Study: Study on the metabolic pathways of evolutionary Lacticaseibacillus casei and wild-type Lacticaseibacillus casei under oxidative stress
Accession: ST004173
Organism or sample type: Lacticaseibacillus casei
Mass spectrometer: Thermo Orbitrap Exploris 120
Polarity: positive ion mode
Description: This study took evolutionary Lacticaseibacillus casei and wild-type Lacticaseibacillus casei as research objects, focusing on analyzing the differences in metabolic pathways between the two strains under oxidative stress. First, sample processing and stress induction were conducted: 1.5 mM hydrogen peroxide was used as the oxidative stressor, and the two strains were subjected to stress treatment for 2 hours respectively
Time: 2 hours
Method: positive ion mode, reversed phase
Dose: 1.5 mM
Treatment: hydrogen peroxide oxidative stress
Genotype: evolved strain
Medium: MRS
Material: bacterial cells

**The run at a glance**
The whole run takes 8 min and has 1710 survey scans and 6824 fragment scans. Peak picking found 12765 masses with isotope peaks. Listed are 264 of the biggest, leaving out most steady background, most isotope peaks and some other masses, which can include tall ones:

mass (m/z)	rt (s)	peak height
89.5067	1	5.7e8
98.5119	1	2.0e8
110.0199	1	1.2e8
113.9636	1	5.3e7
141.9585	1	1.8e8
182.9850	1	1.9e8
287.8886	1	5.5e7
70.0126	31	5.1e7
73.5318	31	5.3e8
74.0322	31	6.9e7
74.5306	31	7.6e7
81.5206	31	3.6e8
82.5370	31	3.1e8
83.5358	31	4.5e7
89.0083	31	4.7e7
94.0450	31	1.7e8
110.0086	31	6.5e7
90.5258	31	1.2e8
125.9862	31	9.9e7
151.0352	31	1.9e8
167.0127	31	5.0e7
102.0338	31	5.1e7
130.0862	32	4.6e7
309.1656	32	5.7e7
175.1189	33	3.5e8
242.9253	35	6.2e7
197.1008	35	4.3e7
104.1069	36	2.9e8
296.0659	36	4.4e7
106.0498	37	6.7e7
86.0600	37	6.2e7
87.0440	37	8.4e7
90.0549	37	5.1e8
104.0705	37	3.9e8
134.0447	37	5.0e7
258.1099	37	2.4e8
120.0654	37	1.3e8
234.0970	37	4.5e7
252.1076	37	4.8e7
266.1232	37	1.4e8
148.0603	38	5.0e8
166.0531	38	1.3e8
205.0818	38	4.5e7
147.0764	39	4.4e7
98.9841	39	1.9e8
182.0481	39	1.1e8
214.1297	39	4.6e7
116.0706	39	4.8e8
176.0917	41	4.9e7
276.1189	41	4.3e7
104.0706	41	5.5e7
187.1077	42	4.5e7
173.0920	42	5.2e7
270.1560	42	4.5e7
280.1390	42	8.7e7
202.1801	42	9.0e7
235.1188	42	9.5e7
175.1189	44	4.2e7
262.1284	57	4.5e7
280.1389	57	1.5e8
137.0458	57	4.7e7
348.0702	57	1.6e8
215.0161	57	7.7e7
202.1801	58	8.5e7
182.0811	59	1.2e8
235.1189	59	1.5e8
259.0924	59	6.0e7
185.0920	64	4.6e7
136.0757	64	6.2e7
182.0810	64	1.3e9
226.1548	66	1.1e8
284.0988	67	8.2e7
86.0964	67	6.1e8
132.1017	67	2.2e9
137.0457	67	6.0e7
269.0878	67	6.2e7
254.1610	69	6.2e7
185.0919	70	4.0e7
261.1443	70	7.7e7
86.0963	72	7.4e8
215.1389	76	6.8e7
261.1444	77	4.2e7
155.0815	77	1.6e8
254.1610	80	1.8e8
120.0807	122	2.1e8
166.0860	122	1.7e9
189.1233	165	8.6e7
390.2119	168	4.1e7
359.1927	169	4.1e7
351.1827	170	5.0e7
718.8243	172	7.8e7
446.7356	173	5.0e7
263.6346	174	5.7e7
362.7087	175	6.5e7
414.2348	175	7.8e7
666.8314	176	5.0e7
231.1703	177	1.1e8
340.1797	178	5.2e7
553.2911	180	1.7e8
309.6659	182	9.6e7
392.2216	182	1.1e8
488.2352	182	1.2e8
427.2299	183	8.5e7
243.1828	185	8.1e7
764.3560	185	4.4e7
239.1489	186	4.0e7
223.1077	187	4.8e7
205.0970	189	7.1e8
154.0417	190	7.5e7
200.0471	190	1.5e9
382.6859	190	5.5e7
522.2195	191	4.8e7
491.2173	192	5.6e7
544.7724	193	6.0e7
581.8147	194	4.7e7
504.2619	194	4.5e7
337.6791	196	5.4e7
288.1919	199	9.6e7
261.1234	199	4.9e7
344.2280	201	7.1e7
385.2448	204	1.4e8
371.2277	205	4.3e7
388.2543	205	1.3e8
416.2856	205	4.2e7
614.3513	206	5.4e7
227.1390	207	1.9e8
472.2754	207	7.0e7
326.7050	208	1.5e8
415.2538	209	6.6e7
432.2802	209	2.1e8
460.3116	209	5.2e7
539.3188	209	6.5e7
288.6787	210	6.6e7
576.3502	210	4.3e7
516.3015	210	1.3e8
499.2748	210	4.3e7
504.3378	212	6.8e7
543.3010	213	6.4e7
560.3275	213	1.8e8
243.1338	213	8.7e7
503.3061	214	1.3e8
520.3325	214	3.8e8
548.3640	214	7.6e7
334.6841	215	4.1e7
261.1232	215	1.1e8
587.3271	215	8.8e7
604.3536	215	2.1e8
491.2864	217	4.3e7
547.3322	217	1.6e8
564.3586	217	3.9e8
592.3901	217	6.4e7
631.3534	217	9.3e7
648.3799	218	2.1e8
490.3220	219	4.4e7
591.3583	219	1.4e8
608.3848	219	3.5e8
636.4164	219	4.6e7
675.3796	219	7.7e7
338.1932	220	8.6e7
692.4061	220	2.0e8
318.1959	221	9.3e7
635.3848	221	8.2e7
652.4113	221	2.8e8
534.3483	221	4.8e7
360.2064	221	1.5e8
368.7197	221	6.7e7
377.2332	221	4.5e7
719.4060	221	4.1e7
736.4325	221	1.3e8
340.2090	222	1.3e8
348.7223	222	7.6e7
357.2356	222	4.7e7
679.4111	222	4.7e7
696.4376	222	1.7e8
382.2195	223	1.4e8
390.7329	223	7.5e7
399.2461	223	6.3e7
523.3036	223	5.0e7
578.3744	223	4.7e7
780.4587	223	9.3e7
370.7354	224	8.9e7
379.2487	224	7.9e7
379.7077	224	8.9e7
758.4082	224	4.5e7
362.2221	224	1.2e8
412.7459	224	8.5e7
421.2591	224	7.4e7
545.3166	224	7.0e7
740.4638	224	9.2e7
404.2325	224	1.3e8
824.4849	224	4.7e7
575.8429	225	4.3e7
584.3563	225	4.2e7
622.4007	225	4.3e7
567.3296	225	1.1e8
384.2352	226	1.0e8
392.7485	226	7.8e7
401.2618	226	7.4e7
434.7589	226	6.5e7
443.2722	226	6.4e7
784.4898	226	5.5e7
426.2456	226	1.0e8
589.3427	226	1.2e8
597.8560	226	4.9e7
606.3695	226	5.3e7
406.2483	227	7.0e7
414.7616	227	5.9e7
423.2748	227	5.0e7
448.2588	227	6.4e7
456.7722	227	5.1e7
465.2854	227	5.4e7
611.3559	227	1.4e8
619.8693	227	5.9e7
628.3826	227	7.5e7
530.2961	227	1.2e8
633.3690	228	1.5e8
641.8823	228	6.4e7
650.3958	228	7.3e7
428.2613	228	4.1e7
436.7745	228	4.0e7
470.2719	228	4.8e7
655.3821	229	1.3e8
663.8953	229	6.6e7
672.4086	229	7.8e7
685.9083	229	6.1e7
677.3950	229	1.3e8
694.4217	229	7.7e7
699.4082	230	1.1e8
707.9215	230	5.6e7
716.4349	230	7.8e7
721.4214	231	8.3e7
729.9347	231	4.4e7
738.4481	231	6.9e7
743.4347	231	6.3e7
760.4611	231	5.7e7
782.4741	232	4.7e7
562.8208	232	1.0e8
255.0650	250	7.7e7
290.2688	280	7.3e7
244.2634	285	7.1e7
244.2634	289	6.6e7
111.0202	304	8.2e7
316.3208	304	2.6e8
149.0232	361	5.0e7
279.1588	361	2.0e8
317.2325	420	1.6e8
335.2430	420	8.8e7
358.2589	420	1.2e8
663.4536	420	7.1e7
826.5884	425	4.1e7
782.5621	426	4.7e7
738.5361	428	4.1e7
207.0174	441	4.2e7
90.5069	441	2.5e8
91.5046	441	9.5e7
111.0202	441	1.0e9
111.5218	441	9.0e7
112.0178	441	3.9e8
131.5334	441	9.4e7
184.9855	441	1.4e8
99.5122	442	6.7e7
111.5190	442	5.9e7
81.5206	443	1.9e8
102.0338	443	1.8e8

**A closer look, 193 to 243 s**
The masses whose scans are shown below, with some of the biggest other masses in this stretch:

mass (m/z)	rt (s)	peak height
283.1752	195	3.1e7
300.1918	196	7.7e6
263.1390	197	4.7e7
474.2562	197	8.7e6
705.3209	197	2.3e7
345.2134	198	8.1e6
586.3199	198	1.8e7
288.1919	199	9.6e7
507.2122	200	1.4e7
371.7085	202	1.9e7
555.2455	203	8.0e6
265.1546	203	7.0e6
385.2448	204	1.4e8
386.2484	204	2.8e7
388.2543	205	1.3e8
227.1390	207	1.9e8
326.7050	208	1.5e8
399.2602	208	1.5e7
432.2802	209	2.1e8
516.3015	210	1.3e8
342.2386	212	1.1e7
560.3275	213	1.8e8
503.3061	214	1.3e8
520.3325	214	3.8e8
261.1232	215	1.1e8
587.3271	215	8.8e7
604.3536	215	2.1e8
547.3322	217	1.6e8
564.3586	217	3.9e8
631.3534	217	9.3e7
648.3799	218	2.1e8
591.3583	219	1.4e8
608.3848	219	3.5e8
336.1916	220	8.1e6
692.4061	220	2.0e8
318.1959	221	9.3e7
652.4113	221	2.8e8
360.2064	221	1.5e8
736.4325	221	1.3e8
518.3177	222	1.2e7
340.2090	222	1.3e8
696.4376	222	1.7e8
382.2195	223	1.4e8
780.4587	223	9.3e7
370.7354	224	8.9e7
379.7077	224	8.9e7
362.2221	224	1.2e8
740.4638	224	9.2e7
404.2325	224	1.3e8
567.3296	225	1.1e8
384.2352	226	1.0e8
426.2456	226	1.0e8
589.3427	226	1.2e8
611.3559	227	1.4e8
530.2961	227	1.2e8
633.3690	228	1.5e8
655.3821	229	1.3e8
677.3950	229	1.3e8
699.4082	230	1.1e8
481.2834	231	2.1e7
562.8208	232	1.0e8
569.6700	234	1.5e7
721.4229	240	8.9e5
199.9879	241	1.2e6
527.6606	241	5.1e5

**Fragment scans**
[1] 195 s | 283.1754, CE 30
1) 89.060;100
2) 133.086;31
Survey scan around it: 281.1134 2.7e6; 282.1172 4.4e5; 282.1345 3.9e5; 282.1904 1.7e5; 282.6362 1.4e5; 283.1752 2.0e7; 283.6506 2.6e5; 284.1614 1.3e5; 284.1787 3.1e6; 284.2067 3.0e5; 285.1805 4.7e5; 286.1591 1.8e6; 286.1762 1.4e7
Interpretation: Likely Hexaethylene glycol, OCCOCCOCCOCCOCCOCCO (C12H26O7, [M+H]+). (p = 0.83).
Ranked candidates for C12H26O7 [M+H]+: Hexaethylene glycol, OCCOCCOCCOCCOCCOCCO: 0.83; not listed: 0.17
Annotated peaks: 89.060 C4H9O2+ (piece *CCOCCO); 133.086 C6H13O3+ (piece *CCOCCOCCO)

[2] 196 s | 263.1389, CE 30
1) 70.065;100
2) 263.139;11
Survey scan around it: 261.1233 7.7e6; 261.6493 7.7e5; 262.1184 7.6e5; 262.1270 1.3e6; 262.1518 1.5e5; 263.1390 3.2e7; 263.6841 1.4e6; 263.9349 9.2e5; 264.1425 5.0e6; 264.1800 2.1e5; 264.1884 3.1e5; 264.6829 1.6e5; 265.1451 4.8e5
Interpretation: Ion formula C14H19N2O3+; adduct and structure open. (p = 0.95).
Ranked candidates for C14H18N2O3 [M+H]+: Prolylyphenylalanine, O=C(O)C(Cc1ccccc1)NC(=O)C1CCCN1: 0.38; not listed: 0.62
Annotated peaks: 70.065 C4H8N+; 263.139 C14H19N2O3+ precursor

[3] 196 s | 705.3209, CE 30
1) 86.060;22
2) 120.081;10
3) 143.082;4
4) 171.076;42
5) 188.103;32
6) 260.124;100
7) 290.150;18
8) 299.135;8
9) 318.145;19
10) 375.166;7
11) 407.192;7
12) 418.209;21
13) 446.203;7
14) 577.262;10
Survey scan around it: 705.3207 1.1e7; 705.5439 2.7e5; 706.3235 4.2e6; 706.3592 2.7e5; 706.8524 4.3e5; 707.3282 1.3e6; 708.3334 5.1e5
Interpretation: Ion C31H45N8O11+, likely [M+H]+ of C31H44N8O11; structure open. (p = 0.91).
Annotated peaks: 86.060 C4H8NO+; 120.081 C8H10N+; 143.082 C6H11N2O2+; 171.076 C7H11N2O3+; 188.103 C7H14N3O3+; 260.124 C10H18N3O5+; 290.150 C15H20N3O3+; 299.135 C12H19N4O5+; 318.145 C16H20N3O4+; 418.209 C20H28N5O5+; 446.203 C21H28N5O6+; 577.262 C26H37N6O9+

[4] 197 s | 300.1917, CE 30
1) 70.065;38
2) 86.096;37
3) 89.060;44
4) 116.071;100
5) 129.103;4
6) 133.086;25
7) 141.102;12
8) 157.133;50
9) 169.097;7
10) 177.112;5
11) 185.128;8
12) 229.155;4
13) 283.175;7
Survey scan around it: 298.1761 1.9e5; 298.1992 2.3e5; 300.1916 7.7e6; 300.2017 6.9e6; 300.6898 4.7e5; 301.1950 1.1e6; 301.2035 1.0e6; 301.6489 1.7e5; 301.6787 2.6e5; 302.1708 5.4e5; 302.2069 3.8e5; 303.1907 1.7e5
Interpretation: Ion C14H26N3O4+, likely [M+H]+ of C14H25N3O4; structure open. (p = 0.97).
Ranked candidates for C14H25N3O4 [M+H]+: Ala-Ile-Pro, CCC(C)C(NC(=O)C(C)N)C(=O)N1CCCC1C(=O)O: 0.50; Ala-Leu-Pro, CC(C)CC(NC(=O)C(C)N)C(=O)N1CCCC1C(=O)O: 0.04; Leu-Ala-Pro, CC(C)CC(N)C(=O)NC(C)C(=O)N1CCCC1C(=O)O: 0.03; not listed: 0.43
Annotated peaks: 70.065 C4H8N+; 86.096 C5H12N+; 116.071 C5H10NO2+; 129.103 C6H13N2O+; 141.102 C7H13N2O+; 157.133 C8H17N2O+; 169.097 C8H13N2O2+; 185.128 C9H17N2O2+; 229.155 C11H21N2O3+ loss of C3H5NO

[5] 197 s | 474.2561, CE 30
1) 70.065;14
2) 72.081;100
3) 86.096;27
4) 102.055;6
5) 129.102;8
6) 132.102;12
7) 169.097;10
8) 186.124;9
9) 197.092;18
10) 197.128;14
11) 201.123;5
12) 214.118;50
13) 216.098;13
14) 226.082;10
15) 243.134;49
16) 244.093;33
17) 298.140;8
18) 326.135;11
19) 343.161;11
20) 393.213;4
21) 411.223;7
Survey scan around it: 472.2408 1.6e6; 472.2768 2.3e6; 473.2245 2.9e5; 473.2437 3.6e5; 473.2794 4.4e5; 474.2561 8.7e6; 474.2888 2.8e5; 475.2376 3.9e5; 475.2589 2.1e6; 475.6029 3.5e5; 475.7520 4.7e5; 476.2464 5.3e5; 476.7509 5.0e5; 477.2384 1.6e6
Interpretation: Ion C20H36N5O8+, likely [M+H]+ of C20H35N5O8; structure open. (p = 0.98).
Ranked candidates for C20H35N5O8 [M+H]+: CC(C)CC(NC(=O)C(CCC(=O)O)NC(=O)C(CC(N)=O)NC(=O)C(N)C(C)C)C(=O)O (in silico): 0.10; CCC(C)C(NC(=O)C(CCC(=O)O)NC(=O)C(CC(N)=O)NC(=O)C(N)C(C)C)C(=O)O (in silico): 0.05; not listed: 0.85
Annotated peaks: 70.065 C4H8N+; 72.081 C4H10N+; 86.096 C5H12N+; 102.055 C4H8NO2+; 129.102 C6H13N2O+; 132.102 C6H14NO2+; 169.097 C8H13N2O2+; 186.124 C8H16N3O2+; 197.092 C9H13N2O3+; 197.128 C10H17N2O2+; 201.123 C9H17N2O3+; 214.118 C9H16N3O3+; 216.098 C8H14N3O4+; 226.082 C9H12N3O4+; 243.134 C11H19N2O4+; 244.093 C9H14N3O5+; 298.140 C13H20N3O5+; 326.135 C14H20N3O6+; 343.161 C14H23N4O6+; 393.213 C19H29N4O5+; 411.223 C19H31N4O6+ loss of CH5NO2

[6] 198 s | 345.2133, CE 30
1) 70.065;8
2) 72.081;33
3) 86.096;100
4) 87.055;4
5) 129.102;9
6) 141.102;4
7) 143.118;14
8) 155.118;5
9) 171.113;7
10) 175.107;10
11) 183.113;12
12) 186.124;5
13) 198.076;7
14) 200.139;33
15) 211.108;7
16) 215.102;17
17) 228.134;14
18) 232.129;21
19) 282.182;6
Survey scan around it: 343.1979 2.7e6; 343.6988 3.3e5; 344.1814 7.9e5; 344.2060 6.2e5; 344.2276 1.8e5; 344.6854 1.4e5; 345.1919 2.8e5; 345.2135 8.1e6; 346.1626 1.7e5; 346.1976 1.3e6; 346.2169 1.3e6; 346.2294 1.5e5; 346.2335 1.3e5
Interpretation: [M+H]+ of C15H28N4O5; a weak lead is Ile-Asn-Val, CCC(C)C(N)C(=O)NC(CC(N)=O)C(=O)NC(C(=O)O)C(C)C or something close to it. (p = 0.52).
Ranked candidates for C15H28N4O5 [M+H]+: Ile-Asn-Val, CCC(C)C(N)C(=O)NC(CC(N)=O)C(=O)NC(C(=O)O)C(C)C: 0.38; Leu-Asn-Val, CC(C)CC(N)C(=O)NC(CC(N)=O)C(=O)NC(C(=O)O)C(C)C: 0.07; not listed: 0.55
Annotated peaks: 70.065 C4H8N+; 72.081 C4H10N+; 86.096 C5H12N+; 87.055 C3H7N2O+; 129.102 C6H13N2O+; 141.102 C7H13N2O+; 143.118 C7H15N2O+; 155.118 C8H15N2O+; 171.113 C8H15N2O2+; 175.107 C7H15N2O3+; 183.113 C9H15N2O2+; 186.124 C8H16N3O2+; 198.076 C9H12NO4+; 200.139 C9H18N3O2+; 211.108 C10H15N2O3+; 215.102 C9H15N2O4+; 228.134 C10H18N3O3+; 232.129 C9H18N3O4+; 282.182 C14H24N3O3+ loss of CH5NO2

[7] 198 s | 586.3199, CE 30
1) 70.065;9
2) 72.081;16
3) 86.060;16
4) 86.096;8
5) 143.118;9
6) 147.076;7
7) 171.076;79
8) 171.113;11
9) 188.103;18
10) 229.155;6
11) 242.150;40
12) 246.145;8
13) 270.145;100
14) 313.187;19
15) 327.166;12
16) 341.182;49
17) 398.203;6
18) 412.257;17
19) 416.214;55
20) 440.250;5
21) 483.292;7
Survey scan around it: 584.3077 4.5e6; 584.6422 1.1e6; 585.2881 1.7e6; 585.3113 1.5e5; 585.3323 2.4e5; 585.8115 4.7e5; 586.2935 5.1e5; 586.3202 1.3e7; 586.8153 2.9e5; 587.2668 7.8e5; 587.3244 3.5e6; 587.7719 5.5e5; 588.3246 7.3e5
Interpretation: Ion C25H44N7O9+, likely [M+H]+ of C25H43N7O9; structure open. (p = 0.96).
Annotated peaks: 70.065 C4H8N+; 72.081 C4H10N+; 86.060 C4H8NO+; 86.096 C5H12N+; 143.118 C7H15N2O+; 147.076 C5H11N2O3+; 171.076 C7H11N2O3+; 171.113 C8H15N2O2+; 188.103 C7H14N3O3+; 229.155 C11H21N2O3+; 242.150 C11H20N3O3+; 246.145 C10H20N3O4+; 270.145 C12H20N3O4+; 313.187 C14H25N4O4+; 327.166 C14H23N4O5+; 341.182 C15H25N4O5+; 398.203 C17H28N5O6+; 416.214 C17H30N5O7+; 440.250 C20H34N5O6+; 483.292 C22H39N6O6+

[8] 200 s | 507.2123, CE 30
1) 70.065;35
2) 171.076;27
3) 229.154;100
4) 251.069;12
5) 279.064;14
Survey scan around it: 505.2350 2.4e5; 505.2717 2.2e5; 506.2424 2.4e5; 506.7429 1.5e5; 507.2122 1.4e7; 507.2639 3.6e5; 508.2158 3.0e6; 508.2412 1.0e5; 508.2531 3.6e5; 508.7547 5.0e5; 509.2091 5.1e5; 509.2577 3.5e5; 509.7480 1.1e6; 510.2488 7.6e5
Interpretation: Ion C20H35N4O9S+, likely [M+H]+ of C20H34N4O9S; structure open. (p = 0.86). Likely class: Polypeptides.
Annotated peaks: 70.065 C4H8N+; 171.076 C7H11N2O3+; 229.154 C11H21N2O3+; 279.064 C9H15N2O6S+

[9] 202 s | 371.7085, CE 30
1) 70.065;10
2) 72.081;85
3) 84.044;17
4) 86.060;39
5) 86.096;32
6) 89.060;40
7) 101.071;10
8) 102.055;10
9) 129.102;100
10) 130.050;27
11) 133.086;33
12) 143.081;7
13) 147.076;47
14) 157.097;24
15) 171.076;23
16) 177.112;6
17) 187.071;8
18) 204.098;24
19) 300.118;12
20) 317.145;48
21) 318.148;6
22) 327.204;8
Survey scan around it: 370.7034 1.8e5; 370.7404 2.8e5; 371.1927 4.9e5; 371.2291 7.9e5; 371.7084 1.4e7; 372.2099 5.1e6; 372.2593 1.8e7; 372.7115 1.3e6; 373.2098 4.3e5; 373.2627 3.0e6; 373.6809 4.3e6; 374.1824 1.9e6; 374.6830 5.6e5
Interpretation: Reads as multiply charged ion. This ion alone may not settle the call. (p = 0.90) The spectrum may be mixed.

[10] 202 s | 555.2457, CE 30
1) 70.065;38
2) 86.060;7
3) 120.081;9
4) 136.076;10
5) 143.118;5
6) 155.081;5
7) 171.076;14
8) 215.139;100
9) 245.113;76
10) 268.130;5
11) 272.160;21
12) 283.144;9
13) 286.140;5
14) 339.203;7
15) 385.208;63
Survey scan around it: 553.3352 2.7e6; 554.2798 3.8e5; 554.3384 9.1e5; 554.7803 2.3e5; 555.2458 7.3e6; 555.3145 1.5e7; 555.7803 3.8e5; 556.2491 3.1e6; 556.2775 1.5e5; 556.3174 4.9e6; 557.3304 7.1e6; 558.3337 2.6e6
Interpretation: Candidate ion formulas, none certain: C23H38F3N4O6S+, score 0.98. Top candidate: [M+H]+ of C23H37F3N4O6S. Under C23H38F3N4O6S+: peaks explained: 215.139 C10H19N2O3+, 155.081 C7H11N2O2+, 143.118 C7H15N2O+, 136.076 C8H10NO+, 120.081 C8H10N+, 86.060 C4H8NO+, 70.065 C4H8N+. The spectrum may be mixed.

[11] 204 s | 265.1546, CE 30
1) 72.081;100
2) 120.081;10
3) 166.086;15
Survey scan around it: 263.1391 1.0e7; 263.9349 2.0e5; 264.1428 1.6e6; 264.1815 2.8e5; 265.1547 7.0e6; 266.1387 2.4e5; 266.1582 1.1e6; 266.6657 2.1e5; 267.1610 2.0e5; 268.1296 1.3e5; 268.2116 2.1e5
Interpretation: [M+H]+ of C14H20N2O3; probably Valylphenylalanine, CC(C)C(N)C(=O)NC(Cc1ccccc1)C(=O)O or a near isomer. (p = 0.77). Likely class: Carboxylic acids and derivatives.
Annotated peaks: 72.081 C4H10N+; 120.081 C8H10N+; 166.086 C9H12NO2+ loss of C5H9NO

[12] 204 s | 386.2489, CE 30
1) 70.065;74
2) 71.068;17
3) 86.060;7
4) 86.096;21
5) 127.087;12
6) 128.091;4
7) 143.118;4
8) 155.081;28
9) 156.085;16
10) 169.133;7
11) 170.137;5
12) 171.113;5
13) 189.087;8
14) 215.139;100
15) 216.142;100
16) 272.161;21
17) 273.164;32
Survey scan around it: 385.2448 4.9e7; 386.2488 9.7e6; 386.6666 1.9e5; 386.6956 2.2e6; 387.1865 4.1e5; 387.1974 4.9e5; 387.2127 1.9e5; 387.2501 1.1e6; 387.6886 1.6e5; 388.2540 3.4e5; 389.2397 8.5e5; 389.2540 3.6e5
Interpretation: Ion C18H33N4O5+, likely [M+H]+ of C18H32N4O5; structure open. What was isolated is the M+1 isotope of that ion. (p = 0.92)

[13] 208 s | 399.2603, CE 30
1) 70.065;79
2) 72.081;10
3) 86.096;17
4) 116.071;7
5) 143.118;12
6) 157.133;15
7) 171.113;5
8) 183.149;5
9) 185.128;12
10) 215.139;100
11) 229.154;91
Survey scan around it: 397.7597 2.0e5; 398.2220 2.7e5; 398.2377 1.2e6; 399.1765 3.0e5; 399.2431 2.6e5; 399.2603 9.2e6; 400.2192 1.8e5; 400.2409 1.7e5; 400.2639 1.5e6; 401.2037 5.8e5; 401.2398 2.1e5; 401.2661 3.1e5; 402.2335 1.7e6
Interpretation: [M+H]+ of C19H34N4O5; a weak lead is CCC(C)C(NC(=O)C1CCCN1C(=O)C(NC(=O)C(C)N)C(C)C)C(=O)O or something close to it. (p = 0.52).
Ranked candidates for C19H34N4O5 [M+H]+: CCC(C)C(NC(=O)C1CCCN1C(=O)C(NC(=O)C(C)N)C(C)C)C(=O)O: 0.12; CCC(C)C(NC(=O)C1CCCN1C(=O)C(C)NC(=O)C(N)C(C)C)C(=O)O (in silico): 0.04; not listed: 0.84
Annotated peaks: 70.065 C4H8N+; 72.081 C4H10N+; 86.096 C5H12N+; 116.071 C5H10NO2+; 143.118 C7H15N2O+; 157.133 C8H17N2O+; 171.113 C8H15N2O2+; 183.149 C10H19N2O+; 185.128 C9H17N2O2+; 215.139 C10H19N2O3+; 229.154 C11H21N2O3+

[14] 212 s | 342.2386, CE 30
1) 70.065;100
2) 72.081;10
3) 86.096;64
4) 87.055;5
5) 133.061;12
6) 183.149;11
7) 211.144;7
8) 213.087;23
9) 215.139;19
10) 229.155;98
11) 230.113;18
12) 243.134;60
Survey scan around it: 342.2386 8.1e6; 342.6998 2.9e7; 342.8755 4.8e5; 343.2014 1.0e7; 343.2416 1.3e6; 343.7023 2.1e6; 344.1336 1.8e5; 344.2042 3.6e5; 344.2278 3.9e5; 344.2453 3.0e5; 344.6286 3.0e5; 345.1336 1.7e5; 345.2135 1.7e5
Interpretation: Ion C17H32N3O4+, likely [M+H]+ of C17H31N3O4; structure open. (p = 0.99) The spectrum may be mixed.
Ranked candidates for C17H31N3O4 [M+H]+: Pro-Ile-Ile, CCC(C)C(NC(=O)C(NC(=O)C1CCCN1)C(C)CC)C(=O)O: 0.06; diprotin A, CCC(C)C(N)C(=O)N1CCCC1C(=O)NC(C(=O)O)C(C)CC: 0.05; not listed: 0.89
Annotated peaks: 70.065 C4H8N+; 72.081 C4H10N+; 86.096 C5H12N+; 87.055 C3H7N2O+; 133.061 C4H9N2O3+; 183.149 C10H19N2O+; 211.144 C11H19N2O2+; 213.087 C9H13N2O4+; 215.139 C10H19N2O3+; 229.155 C11H21N2O3+; 230.113 C9H16N3O4+; 243.134 C11H19N2O4+ loss of C6H13N

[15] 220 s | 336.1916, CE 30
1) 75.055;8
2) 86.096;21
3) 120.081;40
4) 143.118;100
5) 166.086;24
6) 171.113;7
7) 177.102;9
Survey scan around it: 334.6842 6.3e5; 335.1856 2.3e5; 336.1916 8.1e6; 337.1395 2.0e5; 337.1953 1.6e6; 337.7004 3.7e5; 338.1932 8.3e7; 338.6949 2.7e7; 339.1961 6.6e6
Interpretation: [M+H]+ of C17H25N3O4; a weak lead is Gly-Leu-Phe, CC(C)CC(NC(=O)CN)C(=O)NC(Cc1ccccc1)C(=O)O or something close to it. (p = 0.51).
Ranked candidates for C17H25N3O4 [M+H]+: Gly-Leu-Phe, CC(C)CC(NC(=O)CN)C(=O)NC(Cc1ccccc1)C(=O)O: 0.29; Gly-Phe-Leu, CC(C)CC(NC(=O)C(Cc1ccccc1)NC(=O)CN)C(=O)O: 0.05; Gly-Phe-Ile, CCC(C)C(NC(=O)C(Cc1ccccc1)NC(=O)CN)C(=O)O: 0.05; Gly-Ile-Phe, CCC(C)C(NC(=O)CN)C(=O)NC(Cc1ccccc1)C(=O)O: 0.05; not listed: 0.56
Annotated peaks: 75.055 C2H7N2O+; 86.096 C5H12N+; 120.081 C8H10N+; 143.118 C7H15N2O+; 166.086 C9H12NO2+; 171.113 C8H15N2O2+; 177.102 C10H13N2O+

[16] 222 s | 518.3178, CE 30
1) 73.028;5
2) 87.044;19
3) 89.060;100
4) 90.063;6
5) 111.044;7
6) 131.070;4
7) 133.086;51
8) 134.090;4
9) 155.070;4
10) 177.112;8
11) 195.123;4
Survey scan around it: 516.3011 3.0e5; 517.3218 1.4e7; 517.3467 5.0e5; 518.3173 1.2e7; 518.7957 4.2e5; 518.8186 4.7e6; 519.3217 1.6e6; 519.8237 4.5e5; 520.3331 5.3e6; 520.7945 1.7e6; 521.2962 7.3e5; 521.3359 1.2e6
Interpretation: Ion C22H48NO12+, likely [M+NH4]+ of C22H44O12; structure open. This scan alone may not settle the call. (p = 0.80).
Ranked candidates: COC(=O)CCOCCOCCOCCOCCOCCOCCOCCOCCOCCO as [M+NH4]+: 0.17; NOCCOCCOCCOCCOCCOCCOCCOCCOCCOCCOCCO as [M+H]+: 0.16; not listed: 0.67
Annotated peaks: 73.028 C3H5O2+; 87.044 C4H7O2+; 89.060 C4H9O2+; 111.044 C6H7O2+; 131.070 C6H11O3+; 133.086 C6H13O3+; 155.070 C8H11O3+; 177.112 C8H17O4+; 195.123 C8H19O5+

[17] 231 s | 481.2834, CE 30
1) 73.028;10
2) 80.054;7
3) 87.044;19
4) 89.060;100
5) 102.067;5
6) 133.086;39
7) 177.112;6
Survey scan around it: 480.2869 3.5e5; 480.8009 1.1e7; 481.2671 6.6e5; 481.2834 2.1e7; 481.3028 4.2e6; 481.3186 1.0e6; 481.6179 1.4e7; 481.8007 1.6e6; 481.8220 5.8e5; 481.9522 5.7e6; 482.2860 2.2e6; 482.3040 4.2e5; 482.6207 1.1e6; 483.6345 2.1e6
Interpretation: Reads as multiply charged ion. This ion alone may not settle the call. (p = 0.90) The spectrum may be mixed.

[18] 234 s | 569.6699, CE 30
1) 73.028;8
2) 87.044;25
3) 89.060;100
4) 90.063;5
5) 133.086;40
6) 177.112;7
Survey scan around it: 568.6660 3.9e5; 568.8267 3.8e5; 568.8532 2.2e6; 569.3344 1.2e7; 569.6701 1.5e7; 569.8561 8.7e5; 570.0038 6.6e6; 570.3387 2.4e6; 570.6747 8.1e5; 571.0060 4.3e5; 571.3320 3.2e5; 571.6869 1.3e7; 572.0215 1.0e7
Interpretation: By mass alone: 133.086 C6H13O3+, 89.060 C4H9O2+, 87.044 C4H7O2+, 73.028 C3H5O2+. Possible markers: 133.086 (polyethylene glycol unit), 89.060 (polyethylene glycol unit). The spectrum may be mixed.

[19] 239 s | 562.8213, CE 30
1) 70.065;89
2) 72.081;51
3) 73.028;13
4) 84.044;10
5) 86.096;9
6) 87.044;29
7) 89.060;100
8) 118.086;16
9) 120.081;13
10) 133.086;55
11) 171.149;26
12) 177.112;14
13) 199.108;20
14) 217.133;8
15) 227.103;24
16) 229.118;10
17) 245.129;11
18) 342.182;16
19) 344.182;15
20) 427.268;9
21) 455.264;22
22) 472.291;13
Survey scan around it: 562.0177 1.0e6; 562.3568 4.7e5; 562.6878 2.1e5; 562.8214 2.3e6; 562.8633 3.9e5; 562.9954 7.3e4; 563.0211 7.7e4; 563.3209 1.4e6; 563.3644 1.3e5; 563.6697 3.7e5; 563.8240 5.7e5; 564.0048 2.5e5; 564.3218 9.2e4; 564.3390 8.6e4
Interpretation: By mass alone: 171.149 C9H19N2O+, 133.086 C6H13O3+, 120.081 C8H10N+, 118.086 C5H12NO2+, 89.060 C4H9O2+, 87.044 C4H7O2+, 86.096 C5H12N+, 84.044 C4H6NO+, 73.028 C3H5O2+, 72.081 C4H10N+, 70.065 C4H8N+. Possible markers: 133.086 (polyethylene glycol unit), 89.060 (polyethylene glycol unit), 70.065 (proline immonium). The spectrum may be mixed.

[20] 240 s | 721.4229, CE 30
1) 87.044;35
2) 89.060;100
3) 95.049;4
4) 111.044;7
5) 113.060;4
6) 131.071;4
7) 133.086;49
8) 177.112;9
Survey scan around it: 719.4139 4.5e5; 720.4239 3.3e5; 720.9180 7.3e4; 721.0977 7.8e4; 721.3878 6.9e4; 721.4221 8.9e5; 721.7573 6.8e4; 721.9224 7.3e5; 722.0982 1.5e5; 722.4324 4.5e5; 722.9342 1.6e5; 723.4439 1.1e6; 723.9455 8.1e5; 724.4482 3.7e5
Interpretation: By mass alone: 133.086 C6H13O3+, 111.044 C6H7O2+, 89.060 C4H9O2+, 87.044 C4H7O2+. Possible markers: 133.086 (polyethylene glycol unit), 89.060 (polyethylene glycol unit). Candidate ion formulas, none certain: C33H61N4O13+, score 0.14. The spectrum may be mixed.

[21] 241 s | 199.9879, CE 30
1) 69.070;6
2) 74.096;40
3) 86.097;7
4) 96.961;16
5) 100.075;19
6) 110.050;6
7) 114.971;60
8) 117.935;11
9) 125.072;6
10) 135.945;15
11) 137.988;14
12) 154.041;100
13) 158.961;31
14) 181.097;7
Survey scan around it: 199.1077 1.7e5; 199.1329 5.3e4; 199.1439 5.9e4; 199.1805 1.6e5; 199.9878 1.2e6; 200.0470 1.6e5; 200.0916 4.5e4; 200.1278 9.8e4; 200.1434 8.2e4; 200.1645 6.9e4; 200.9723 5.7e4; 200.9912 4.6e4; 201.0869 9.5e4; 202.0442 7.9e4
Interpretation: Not annotated.

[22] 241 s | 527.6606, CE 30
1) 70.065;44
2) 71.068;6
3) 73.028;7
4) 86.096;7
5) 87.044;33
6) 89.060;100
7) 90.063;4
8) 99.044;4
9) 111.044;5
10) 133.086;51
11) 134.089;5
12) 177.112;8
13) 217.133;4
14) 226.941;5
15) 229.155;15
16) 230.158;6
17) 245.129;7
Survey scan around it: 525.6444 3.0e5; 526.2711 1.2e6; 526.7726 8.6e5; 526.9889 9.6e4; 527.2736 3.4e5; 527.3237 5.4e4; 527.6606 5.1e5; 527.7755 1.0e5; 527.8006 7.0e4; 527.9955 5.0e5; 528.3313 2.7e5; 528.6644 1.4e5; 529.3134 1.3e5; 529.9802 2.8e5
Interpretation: By mass alone: 133.086 C6H13O3+, 89.060 C4H9O2+, 87.044 C4H7O2+, 86.096 C5H12N+, 73.028 C3H5O2+, 70.065 C4H8N+. Possible markers: 133.086 (polyethylene glycol unit), 89.060 (polyethylene glycol unit), 70.065 (proline immonium). The spectrum may be mixed.

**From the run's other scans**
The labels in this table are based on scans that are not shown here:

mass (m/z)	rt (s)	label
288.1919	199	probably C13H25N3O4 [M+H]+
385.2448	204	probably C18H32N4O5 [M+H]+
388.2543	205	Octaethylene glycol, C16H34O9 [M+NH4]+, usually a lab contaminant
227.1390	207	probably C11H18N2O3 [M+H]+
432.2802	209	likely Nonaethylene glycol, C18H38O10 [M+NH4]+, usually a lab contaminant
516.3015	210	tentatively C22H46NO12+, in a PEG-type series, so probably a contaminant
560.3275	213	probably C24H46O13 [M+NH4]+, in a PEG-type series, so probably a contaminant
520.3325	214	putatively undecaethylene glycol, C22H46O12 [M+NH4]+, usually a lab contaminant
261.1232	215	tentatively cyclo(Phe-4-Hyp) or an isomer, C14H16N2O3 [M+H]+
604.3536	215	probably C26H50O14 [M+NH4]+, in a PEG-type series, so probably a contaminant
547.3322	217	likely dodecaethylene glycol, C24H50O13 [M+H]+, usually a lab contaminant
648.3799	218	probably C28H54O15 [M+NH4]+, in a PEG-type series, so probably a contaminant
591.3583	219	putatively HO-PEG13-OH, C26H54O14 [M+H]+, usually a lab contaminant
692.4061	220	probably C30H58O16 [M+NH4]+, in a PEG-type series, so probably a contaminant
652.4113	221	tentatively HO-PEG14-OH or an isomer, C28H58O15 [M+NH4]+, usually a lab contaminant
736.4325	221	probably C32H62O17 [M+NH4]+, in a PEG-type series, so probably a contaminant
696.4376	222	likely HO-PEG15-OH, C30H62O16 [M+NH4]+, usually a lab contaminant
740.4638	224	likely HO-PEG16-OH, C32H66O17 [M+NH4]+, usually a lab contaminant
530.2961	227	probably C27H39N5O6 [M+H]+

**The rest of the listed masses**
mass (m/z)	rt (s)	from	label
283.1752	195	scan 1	likely Hexaethylene glycol, C12H26O7 [M+H]+, usually a lab contaminant
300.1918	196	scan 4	probably C14H25N3O4 [M+H]+
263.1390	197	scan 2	C14H19N2O3+
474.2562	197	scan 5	probably C20H35N5O8 [M+H]+
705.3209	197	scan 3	probably C31H44N8O11 [M+H]+
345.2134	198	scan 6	tentatively Ile-Asn-Val or an isomer, C15H28N4O5 [M+H]+
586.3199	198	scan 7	probably C25H43N7O9 [M+H]+
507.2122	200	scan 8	probably C20H34N4O9S [M+H]+
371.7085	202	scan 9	probably a multiply charged ion
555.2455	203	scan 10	unknown
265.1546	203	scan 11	likely Valylphenylalanine or an isomer, C14H20N2O3 [M+H]+
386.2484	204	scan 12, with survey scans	probably an isotope peak of 385.2448
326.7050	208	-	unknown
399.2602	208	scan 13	tentatively CCC(C)C(NC(=O)C1CCCN1C(=O)C(NC(=O)C(C)N)C(C)C)C(=O)O or an isomer, C19H34N4O5 [M+H]+
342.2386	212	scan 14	probably C17H31N3O4 [M+H]+ (the spectrum may be mixed)
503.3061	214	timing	probably [M+H]+ of the molecule that gives 520.3325 (putatively undecaethylene glycol), usually a lab contaminant
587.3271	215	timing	probably [M+H]+ of the molecule that gives 604.3536 (C26H50O14), in a PEG-type series, so probably a contaminant
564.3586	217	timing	probably [M+NH4]+ of the molecule that gives 547.3322 (likely dodecaethylene glycol), usually a lab contaminant
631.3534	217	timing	probably [M+H]+ of the molecule that gives 648.3799 (C28H54O15), in a PEG-type series, so probably a contaminant
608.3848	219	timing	probably [M+NH4]+ of the molecule that gives 591.3583 (putatively HO-PEG13-OH), usually a lab contaminant
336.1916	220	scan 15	tentatively Gly-Leu-Phe or an isomer, C17H25N3O4 [M+H]+
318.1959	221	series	probably a PEG-type polymer or detergent, in a series with steps of C2H4O
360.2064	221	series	probably a PEG-type polymer or detergent, in a series with steps of C2H4O
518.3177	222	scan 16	probably C22H44O12 [M+NH4]+, in a PEG-type series, so probably a contaminant
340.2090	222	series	probably a PEG-type polymer or detergent, in a series with steps of C2H4O
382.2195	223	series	probably a PEG-type polymer or detergent, in a series with steps of C2H4O
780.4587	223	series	probably a PEG-type polymer or detergent, in a series with steps of C2H4O
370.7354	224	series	probably a PEG-type polymer or detergent, in a series with steps of C2H4O
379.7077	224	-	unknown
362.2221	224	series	probably a PEG-type polymer or detergent, in a series with steps of C2H4O
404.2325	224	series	probably a PEG-type polymer or detergent, in a series with steps of C2H4O
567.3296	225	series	probably a PEG-type polymer or detergent, in a series with steps of C2H4O
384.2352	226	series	probably a PEG-type polymer or detergent, in a series with steps of C2H4O
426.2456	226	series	probably a PEG-type polymer or detergent, in a series with steps of C2H4O
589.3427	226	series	probably a PEG-type polymer or detergent, in a series with steps of C2H4O
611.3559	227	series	probably a PEG-type polymer or detergent, in a series with steps of C2H4O
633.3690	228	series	probably a PEG-type polymer or detergent, in a series with steps of C2H4O
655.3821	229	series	probably a PEG-type polymer or detergent, in a series with steps of C2H4O
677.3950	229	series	probably a PEG-type polymer or detergent, in a series with steps of C2H4O
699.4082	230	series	probably a PEG-type polymer or detergent, in a series with steps of C2H4O
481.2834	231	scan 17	probably a multiply charged ion, in a PEG-type series, so probably a contaminant
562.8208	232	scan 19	unknown
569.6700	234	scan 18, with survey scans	probably an isotope peak of 569.3348
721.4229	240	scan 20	unknown
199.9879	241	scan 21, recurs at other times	unknown (perhaps background, or a peak's tail)
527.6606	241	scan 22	unknown

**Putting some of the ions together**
- At 214 s, 2 masses probably come from one molecule, putatively undecaethylene glycol (C22H46O12), usually a lab contaminant: 520.3325 [M+NH4]+ and 503.3061 [M+H]+.
- At 215 s, 2 masses probably come from one molecule, C26H50O14, in a PEG-type series, so probably a contaminant: 604.3536 [M+NH4]+ and 587.3271 [M+H]+.
- At 217 s, 2 masses probably come from one molecule, likely dodecaethylene glycol (C24H50O13), usually a lab contaminant: 547.3322 [M+H]+ and 564.3586 [M+NH4]+.
- At 218 s, 2 masses probably come from one molecule, C28H54O15, in a PEG-type series, so probably a contaminant: 648.3799 [M+NH4]+ and 631.3534 [M+H]+.
- At 219 s, 2 masses probably come from one molecule, putatively HO-PEG13-OH (C26H54O14), usually a lab contaminant: 591.3583 [M+H]+ and 608.3848 [M+NH4]+.